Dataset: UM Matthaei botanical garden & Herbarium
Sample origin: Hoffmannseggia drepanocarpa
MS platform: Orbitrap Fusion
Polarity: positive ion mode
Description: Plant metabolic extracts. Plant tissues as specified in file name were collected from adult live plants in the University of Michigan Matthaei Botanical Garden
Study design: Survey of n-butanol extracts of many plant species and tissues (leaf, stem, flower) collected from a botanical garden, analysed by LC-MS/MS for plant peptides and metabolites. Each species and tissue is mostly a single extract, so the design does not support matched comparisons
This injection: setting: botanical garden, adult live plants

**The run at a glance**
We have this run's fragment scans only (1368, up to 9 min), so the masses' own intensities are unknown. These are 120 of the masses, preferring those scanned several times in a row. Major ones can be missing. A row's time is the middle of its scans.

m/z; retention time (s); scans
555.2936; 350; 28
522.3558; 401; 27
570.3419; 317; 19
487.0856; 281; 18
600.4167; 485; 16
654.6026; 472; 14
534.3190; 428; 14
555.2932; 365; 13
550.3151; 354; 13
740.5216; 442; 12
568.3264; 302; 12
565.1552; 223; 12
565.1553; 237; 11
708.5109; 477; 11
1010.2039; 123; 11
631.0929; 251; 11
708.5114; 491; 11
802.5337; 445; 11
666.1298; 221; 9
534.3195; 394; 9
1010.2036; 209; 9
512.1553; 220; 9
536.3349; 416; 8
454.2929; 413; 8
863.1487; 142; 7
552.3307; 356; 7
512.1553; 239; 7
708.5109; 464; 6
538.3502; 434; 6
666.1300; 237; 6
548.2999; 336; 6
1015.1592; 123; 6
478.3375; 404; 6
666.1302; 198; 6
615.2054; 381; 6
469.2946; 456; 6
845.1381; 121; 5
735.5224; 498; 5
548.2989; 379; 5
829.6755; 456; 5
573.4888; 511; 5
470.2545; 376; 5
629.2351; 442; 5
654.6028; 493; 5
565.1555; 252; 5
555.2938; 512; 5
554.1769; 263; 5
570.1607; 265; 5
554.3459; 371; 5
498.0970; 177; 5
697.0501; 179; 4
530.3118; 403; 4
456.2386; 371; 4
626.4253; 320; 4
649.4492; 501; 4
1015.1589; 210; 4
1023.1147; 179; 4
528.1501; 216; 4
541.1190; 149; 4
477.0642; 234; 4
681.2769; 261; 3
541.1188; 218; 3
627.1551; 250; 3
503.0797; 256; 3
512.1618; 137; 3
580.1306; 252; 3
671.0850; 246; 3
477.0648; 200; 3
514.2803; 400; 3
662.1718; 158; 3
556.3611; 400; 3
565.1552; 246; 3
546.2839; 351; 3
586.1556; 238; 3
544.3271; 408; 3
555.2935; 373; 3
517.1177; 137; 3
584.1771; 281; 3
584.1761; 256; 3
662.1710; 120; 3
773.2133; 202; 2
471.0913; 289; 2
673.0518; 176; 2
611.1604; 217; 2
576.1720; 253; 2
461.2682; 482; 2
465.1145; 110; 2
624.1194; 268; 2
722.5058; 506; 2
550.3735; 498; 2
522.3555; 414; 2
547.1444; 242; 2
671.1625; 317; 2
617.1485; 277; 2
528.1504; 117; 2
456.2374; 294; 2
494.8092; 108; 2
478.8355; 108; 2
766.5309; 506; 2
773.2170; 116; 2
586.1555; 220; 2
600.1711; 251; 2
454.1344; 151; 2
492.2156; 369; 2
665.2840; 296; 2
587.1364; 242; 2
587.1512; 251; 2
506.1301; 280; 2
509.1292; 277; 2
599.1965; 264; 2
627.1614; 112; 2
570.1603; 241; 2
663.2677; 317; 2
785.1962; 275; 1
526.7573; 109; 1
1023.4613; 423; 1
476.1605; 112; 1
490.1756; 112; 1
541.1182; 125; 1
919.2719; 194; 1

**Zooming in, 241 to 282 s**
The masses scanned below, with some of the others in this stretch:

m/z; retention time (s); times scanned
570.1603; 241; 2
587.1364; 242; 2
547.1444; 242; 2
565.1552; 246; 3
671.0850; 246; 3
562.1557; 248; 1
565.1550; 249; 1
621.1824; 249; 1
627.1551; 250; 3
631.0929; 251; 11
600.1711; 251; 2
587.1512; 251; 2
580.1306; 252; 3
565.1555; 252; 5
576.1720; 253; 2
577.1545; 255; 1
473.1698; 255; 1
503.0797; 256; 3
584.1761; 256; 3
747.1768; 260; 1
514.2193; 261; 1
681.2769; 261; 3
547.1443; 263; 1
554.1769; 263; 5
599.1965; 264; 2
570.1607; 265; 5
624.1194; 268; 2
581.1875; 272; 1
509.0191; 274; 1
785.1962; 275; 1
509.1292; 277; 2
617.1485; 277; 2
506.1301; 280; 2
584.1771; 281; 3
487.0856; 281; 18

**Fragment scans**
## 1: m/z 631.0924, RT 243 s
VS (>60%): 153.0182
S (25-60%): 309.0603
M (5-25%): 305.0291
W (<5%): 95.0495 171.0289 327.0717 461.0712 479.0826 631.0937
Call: Ion formula C28H23O17+; adduct and structure open. Class: Depsides and depsidones.
Peaks:
  631.0937 C28H23O17+ precursor
  461.0712 C21H17O12+
  309.0603 C14H13O8+
  305.0291 C14H9O8+
  153.0182 C7H5O4+

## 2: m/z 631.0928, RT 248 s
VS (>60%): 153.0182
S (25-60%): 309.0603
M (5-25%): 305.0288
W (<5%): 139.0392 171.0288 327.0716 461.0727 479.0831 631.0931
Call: Ion formula C28H23O17+; adduct and structure open.
Peaks:
  631.0931 C28H23O17+ precursor
  461.0727 C21H17O12+
  309.0603 C14H13O8+
  305.0288 C14H9O8+
  153.0182 C7H5O4+

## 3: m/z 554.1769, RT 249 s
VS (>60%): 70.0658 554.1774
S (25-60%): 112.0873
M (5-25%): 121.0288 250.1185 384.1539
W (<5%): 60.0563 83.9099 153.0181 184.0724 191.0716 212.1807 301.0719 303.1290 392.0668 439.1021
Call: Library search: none. Candidate ion formulas, none certain: C27H28N3O10+, score 0.11. Fragments with one fitting formula: 70.0658 C4H8N+.

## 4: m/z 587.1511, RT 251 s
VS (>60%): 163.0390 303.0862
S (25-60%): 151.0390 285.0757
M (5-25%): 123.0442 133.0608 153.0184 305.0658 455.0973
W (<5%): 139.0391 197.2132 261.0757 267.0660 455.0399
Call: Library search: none. Candidate ion formulas, none certain: C27H27N2O13+, score 0.30. Fragments with one fitting formula: 123.0442 C7H7O2+.

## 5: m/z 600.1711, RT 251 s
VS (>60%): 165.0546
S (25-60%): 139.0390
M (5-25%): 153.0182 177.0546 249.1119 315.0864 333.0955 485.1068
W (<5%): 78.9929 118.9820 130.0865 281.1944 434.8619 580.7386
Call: Ion formula probably C29H30NO13+.
Peaks:
  485.1068 C24H21O11+
  333.0955 C17H17O7+
  315.0864 C17H15O6+
  249.1119 C14H17O4+
  177.0546 C10H9O3+
  165.0546 C9H9O3+
  153.0182 C7H5O4+
  139.0390 C7H7O3+

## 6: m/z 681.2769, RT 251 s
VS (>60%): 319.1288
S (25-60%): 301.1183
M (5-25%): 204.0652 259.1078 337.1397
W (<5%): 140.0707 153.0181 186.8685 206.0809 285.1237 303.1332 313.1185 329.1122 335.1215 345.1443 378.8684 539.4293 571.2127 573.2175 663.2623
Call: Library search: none. Candidate ion formulas, none certain: C34H41N4O11+, score 0.21.

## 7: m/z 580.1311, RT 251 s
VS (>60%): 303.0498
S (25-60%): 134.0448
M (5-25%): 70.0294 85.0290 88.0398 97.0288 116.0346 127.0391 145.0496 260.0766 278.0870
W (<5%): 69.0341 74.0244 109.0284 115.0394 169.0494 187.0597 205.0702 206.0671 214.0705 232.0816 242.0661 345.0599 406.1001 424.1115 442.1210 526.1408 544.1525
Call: Ion formula C25H26NO15+; adduct and structure open.
Peaks:
  303.0498 C15H11O7+
  278.0870 C10H16NO8+
  260.0766 C10H14NO7+
  187.0597 C8H11O5+
  145.0496 C6H9O4+
  134.0448 C4H8NO4+
  127.0391 C6H7O3+
  116.0346 C4H6NO3+
  97.0288 C5H5O2+
  88.0398 C3H6NO2+
  85.0290 C4H5O2+
  74.0244 C2H4NO2+
  70.0294 C3H4NO+

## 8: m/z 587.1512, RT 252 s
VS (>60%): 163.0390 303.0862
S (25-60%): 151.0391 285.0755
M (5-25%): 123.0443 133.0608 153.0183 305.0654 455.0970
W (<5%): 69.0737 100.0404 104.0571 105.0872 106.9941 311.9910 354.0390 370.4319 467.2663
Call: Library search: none. Candidate ion formulas, none certain: C27H27N2O13+, score 0.34. Fragments with one fitting formula: 123.0443 C7H7O2+.

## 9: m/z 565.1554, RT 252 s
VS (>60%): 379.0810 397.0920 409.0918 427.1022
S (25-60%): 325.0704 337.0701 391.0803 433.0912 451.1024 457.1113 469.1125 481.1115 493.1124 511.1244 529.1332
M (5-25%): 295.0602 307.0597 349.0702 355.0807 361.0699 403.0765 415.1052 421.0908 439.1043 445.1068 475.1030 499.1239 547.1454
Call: Ion formula C26H29O14+; adduct and structure open. Class: Flavonoids.
Peaks:
  547.1454 C26H27O13+ (loss of H2O)
  529.1332 C26H25O12+ (loss of 2 H2O)
  511.1244 C26H23O11+ (loss of 3 H2O)
  499.1239 C25H23O11+
  493.1124 C26H21O10+
  481.1115 C25H21O10+
  475.1030 C26H19O9+
  469.1125 C24H21O10+
  457.1113 C23H21O10+
  451.1024 C24H19O9+
  439.1043 C23H19O9+
  433.0912 C24H17O8+
  427.1022 C22H19O9+
  421.0908 C23H17O8+
  397.0920 C21H17O8+
  355.0807 C19H15O7+
  337.0701 C19H13O6+
  325.0704 C18H13O6+
  307.0597 C18H11O5+
  295.0602 C17H11O5+

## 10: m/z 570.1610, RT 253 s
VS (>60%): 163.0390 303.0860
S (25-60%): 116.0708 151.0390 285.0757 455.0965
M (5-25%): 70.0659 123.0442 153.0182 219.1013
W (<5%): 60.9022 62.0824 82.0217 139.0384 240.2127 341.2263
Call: Ion formula probably C28H28NO12+.
Peaks:
  455.0965 C23H19O10+
  303.0860 C16H15O6+
  285.0757 C16H13O5+
  219.1013 C13H15O3+
  163.0390 C9H7O3+
  153.0182 C7H5O4+
  151.0390 C8H7O3+
  123.0442 C7H7O2+
  116.0708 C5H10NO2+
  70.0659 C4H8N+

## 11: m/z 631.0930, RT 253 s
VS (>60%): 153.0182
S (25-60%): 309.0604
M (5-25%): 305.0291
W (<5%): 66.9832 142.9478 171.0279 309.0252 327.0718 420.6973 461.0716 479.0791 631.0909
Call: Likely formula C28H22O17 ([M+H]+, ion C28H23O17+).
Peaks:
  631.0909 C28H23O17+ precursor
  309.0604 C14H13O8+
  305.0291 C14H9O8+
  153.0182 C7H5O4+

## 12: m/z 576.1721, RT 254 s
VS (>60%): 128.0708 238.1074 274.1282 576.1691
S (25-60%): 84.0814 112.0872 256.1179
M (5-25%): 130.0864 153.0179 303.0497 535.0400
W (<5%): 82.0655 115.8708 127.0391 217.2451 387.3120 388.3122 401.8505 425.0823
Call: Likely formula C27H29NO13 ([M+H]+, ion C27H30NO13+). This scan alone may not settle the call.
Peaks:
  576.1691 C27H30NO13+ precursor
  303.0497 C15H11O7+
  274.1282 C12H20NO6+
  256.1179 C12H18NO5+
  238.1074 C12H16NO4+
  153.0179 C7H5O4+
  130.0864 C6H12NO2+
  128.0708 C6H10NO2+
  127.0391 C6H7O3+
  84.0814 C5H10N+
  82.0655 C5H8N+
Structure candidates for C27H29NO13 [M+H]+, most likely first:
  O=C(CC1CCCN1)OCC1OC(Oc2c(-c3ccc(O)c(O)c3)oc3cc(O)cc(O)c3c2=O)C(O)C(O)C1O (in silico), p=13%
  other, p=87%

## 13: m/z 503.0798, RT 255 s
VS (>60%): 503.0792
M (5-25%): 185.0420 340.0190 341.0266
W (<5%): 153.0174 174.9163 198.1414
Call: Tentatively Myricetin-3-O-galactoside, O=c1c(OC2OC(CO)C(O)C(O)C2O)c(-c2cc(O)c(O)c(O)c2)oc2cc(O)cc(O)c12 or a related isomer (C21H20O13, [M+Na]+). Class: Flavonoids.
Peaks:
  503.0792 C21H20NaO13+ precursor
  341.0266 C15H10NaO8+
  340.0190 C15H9NaO8+•
  185.0420 C6H10NaO5+

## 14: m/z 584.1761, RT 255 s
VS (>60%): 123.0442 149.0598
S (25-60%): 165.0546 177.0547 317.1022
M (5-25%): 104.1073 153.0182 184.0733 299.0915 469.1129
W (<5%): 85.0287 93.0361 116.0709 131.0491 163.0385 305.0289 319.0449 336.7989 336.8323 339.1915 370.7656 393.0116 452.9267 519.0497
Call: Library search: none. Candidate ion formulas, none certain: C29H30NO12+, score 0.52. Assuming C29H30NO12+: peaks explained: 469.1129 C24H21O10+, 319.0449 C15H11O8+, 317.1022 C17H17O6+, 299.0915 C17H15O5+, 177.0547 C10H9O3+, 165.0546 C9H9O3+, 153.0182 C7H5O4+, 149.0598 C9H9O2+, 123.0442 C7H7O2+, 116.0709 C5H10NO2+, 104.1073 C5H14NO+.

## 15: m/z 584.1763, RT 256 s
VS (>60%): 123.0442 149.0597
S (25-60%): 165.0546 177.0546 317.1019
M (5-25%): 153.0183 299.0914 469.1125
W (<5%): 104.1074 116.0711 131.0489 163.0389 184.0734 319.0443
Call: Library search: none. Candidate ion formulas, none certain: C29H30NO12+, score 0.66. Assuming C29H30NO12+: peaks explained: 469.1125 C24H21O10+, 317.1019 C17H17O6+, 299.0914 C17H15O5+, 177.0546 C10H9O3+, 165.0546 C9H9O3+, 153.0183 C7H5O4+, 149.0597 C9H9O2+, 123.0442 C7H7O2+.

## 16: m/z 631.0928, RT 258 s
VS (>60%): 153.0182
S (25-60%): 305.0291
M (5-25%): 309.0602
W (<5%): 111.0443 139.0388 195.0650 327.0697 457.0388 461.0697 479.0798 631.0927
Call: Likely formula C28H22O17 ([M+H]+, ion C28H23O17+). Class: Depsides and depsidones.
Peaks:
  631.0927 C28H23O17+ precursor
  309.0602 C14H13O8+
  305.0291 C14H9O8+
  153.0182 C7H5O4+

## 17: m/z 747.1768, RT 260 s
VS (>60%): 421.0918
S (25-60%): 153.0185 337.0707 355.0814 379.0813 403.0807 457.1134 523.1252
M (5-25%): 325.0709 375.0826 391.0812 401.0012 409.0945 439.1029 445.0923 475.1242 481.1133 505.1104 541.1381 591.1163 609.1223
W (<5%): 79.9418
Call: Likely formula C34H34O19 ([M+H]+, ion C34H35O19+). Class: Flavonoids.
Peaks:
  609.1223 C30H25O14+
  523.1252 C27H23O11+
  481.1133 C25H21O10+
  475.1242 C23H23O11+
  457.1134 C23H21O10+
  445.0923 C25H17O8+
  439.1029 C23H19O9+
  421.0918 C23H17O8+
  403.0807 C23H15O7+
  401.0012 C14H9O14+
  391.0812 C22H15O7+
  379.0813 C21H15O7+
  355.0814 C19H15O7+
  337.0707 C19H13O6+
  325.0709 C18H13O6+
  153.0185 C7H5O4+
Structure candidates for C34H34O19 [M+H]+, most likely first:
  O=C(OC1C(c2c(O)c(C3OC(CO)C(O)C(O)C3O)c(O)c3c(=O)cc(-c4ccc(O)cc4)oc23)OC(CO)C(O)C1O)c1cc(O)c(O)c(O)c1 (in silico), p=12%
  O=C(OC1C(c2c(O)c(C3OC(CO)C(O)C(O)C3O)c3oc(-c4ccc(O)cc4)cc(=O)c3c2O)OC(CO)C(O)C1O)c1cc(O)c(O)c(O)c1 (in silico), p=9%
  other, p=79%

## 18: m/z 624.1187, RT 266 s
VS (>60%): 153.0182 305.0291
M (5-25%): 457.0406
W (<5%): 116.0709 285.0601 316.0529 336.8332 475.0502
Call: Likely formula C26H22O17 ([M+NH4]+, ion C26H26NO17+).
Peaks:
  457.0406 C21H13O12+
  305.0291 C14H9O8+
  153.0182 C7H5O4+

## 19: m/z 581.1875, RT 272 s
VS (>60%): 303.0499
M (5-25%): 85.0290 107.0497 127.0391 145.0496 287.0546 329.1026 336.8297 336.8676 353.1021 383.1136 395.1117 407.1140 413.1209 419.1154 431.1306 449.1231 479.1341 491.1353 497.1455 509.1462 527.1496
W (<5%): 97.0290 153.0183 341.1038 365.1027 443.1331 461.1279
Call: Ion formula probably C27H33O14+.
Peaks:
  509.1462 C27H25O10+
  497.1455 C26H25O10+
  491.1353 C27H23O9+
  479.1341 C26H23O9+
  461.1279 C19H25O13+
  449.1231 C25H21O8+
  443.1331 C23H23O9+
  383.1136 C21H19O7+
  353.1021 C20H17O6+
  341.1038 C19H17O6+
  329.1026 C18H17O6+
  303.0499 C15H11O7+
  287.0546 C15H11O6+
  153.0183 C7H5O4+
  145.0496 C6H9O4+
  127.0391 C6H7O3+
  107.0497 C7H7O+
  97.0290 C5H5O2+
  85.0290 C4H5O2+

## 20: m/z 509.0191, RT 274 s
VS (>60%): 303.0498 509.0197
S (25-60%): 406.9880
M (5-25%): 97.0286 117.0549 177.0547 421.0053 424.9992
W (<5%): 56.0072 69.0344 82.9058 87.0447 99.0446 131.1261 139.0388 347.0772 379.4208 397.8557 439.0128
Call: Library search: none. Candidate ion formulas, none certain: C20H13O16+, score 0.90. Assuming C20H13O16+: assigned product ions: 439.0128 C17H11O14+, 424.9992 C16H9O14+, 421.0053 C17H9O13+, 97.0286 C5H5O2+.

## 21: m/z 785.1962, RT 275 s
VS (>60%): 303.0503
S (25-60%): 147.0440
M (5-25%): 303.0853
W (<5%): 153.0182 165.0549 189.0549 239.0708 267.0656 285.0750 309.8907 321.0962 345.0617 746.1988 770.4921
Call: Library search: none. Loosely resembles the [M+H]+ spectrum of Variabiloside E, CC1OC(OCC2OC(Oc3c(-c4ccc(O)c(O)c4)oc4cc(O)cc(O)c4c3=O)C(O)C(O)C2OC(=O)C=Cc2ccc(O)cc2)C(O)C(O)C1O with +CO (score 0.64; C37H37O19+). No formula scored well.

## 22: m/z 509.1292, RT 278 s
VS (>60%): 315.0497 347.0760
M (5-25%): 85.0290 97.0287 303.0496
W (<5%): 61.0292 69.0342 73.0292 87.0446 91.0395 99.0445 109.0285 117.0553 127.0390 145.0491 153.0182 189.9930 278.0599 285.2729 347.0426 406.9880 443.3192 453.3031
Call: Likely formula C23H24O13 ([M+H]+, ion C23H25O13+). Class: Flavonoids.
Peaks:
  347.0760 C17H15O8+
  315.0497 C16H11O7+
  303.0496 C15H11O7+
  127.0390 C6H7O3+
  97.0287 C5H5O2+
  85.0290 C4H5O2+

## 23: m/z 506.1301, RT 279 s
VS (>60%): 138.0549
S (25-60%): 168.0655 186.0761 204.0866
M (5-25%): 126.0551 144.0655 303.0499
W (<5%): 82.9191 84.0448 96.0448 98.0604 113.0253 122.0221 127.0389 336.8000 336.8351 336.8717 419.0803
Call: Ion formula C23H24NO12+; adduct and structure open. Class: Flavonoids.
Peaks:
  303.0499 C15H11O7+
  204.0866 C8H14NO5+
  186.0761 C8H12NO4+
  168.0655 C8H10NO3+
  144.0655 C6H10NO3+
  138.0549 C7H8NO2+
  126.0551 C6H8NO2+

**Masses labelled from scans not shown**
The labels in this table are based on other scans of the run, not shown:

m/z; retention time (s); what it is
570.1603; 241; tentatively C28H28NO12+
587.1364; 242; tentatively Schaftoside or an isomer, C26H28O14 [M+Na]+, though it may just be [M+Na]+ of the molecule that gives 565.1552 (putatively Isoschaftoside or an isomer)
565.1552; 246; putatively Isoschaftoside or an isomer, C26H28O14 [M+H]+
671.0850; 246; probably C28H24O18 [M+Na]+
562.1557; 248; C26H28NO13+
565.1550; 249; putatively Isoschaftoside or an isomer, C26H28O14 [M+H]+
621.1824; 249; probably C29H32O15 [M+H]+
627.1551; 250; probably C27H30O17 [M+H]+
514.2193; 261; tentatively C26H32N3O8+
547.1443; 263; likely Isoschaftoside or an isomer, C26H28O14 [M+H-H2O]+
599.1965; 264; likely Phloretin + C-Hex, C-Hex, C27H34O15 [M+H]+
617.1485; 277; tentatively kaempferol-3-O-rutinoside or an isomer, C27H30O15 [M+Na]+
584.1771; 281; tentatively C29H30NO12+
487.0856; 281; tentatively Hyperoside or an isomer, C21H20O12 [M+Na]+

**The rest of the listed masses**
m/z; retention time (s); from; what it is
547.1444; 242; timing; probably [M+H-H2O]+ of the molecule that gives 565.1552 (putatively Isoschaftoside or an isomer)
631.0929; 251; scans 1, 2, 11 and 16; probably C28H22O17 [M+H]+
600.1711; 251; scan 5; tentatively C29H30NO13+
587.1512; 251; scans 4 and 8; unknown
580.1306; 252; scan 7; C25H26NO15+
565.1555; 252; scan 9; C26H29O14+
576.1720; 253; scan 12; probably C27H29NO13 [M+H]+
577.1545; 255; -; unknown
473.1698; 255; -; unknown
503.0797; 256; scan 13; tentatively Myricetin-3-O-galactoside or an isomer, C21H20O13 [M+Na]+
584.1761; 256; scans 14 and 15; unknown
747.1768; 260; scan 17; probably C34H34O19 [M+H]+
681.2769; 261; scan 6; unknown
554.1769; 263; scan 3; unknown
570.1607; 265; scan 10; tentatively C28H28NO12+
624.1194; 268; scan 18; probably C26H22O17 [M+NH4]+
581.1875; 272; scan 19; tentatively C27H33O14+
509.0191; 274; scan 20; unknown
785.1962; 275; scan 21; unknown
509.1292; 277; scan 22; probably C23H24O13 [M+H]+
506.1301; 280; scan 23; C23H24NO12+

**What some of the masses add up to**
- At 246 s, 2 masses probably come from one molecule, putatively Isoschaftoside or an isomer (C26H28O14): 565.1552 [M+H]+ and 547.1444 [M+H-H2O]+.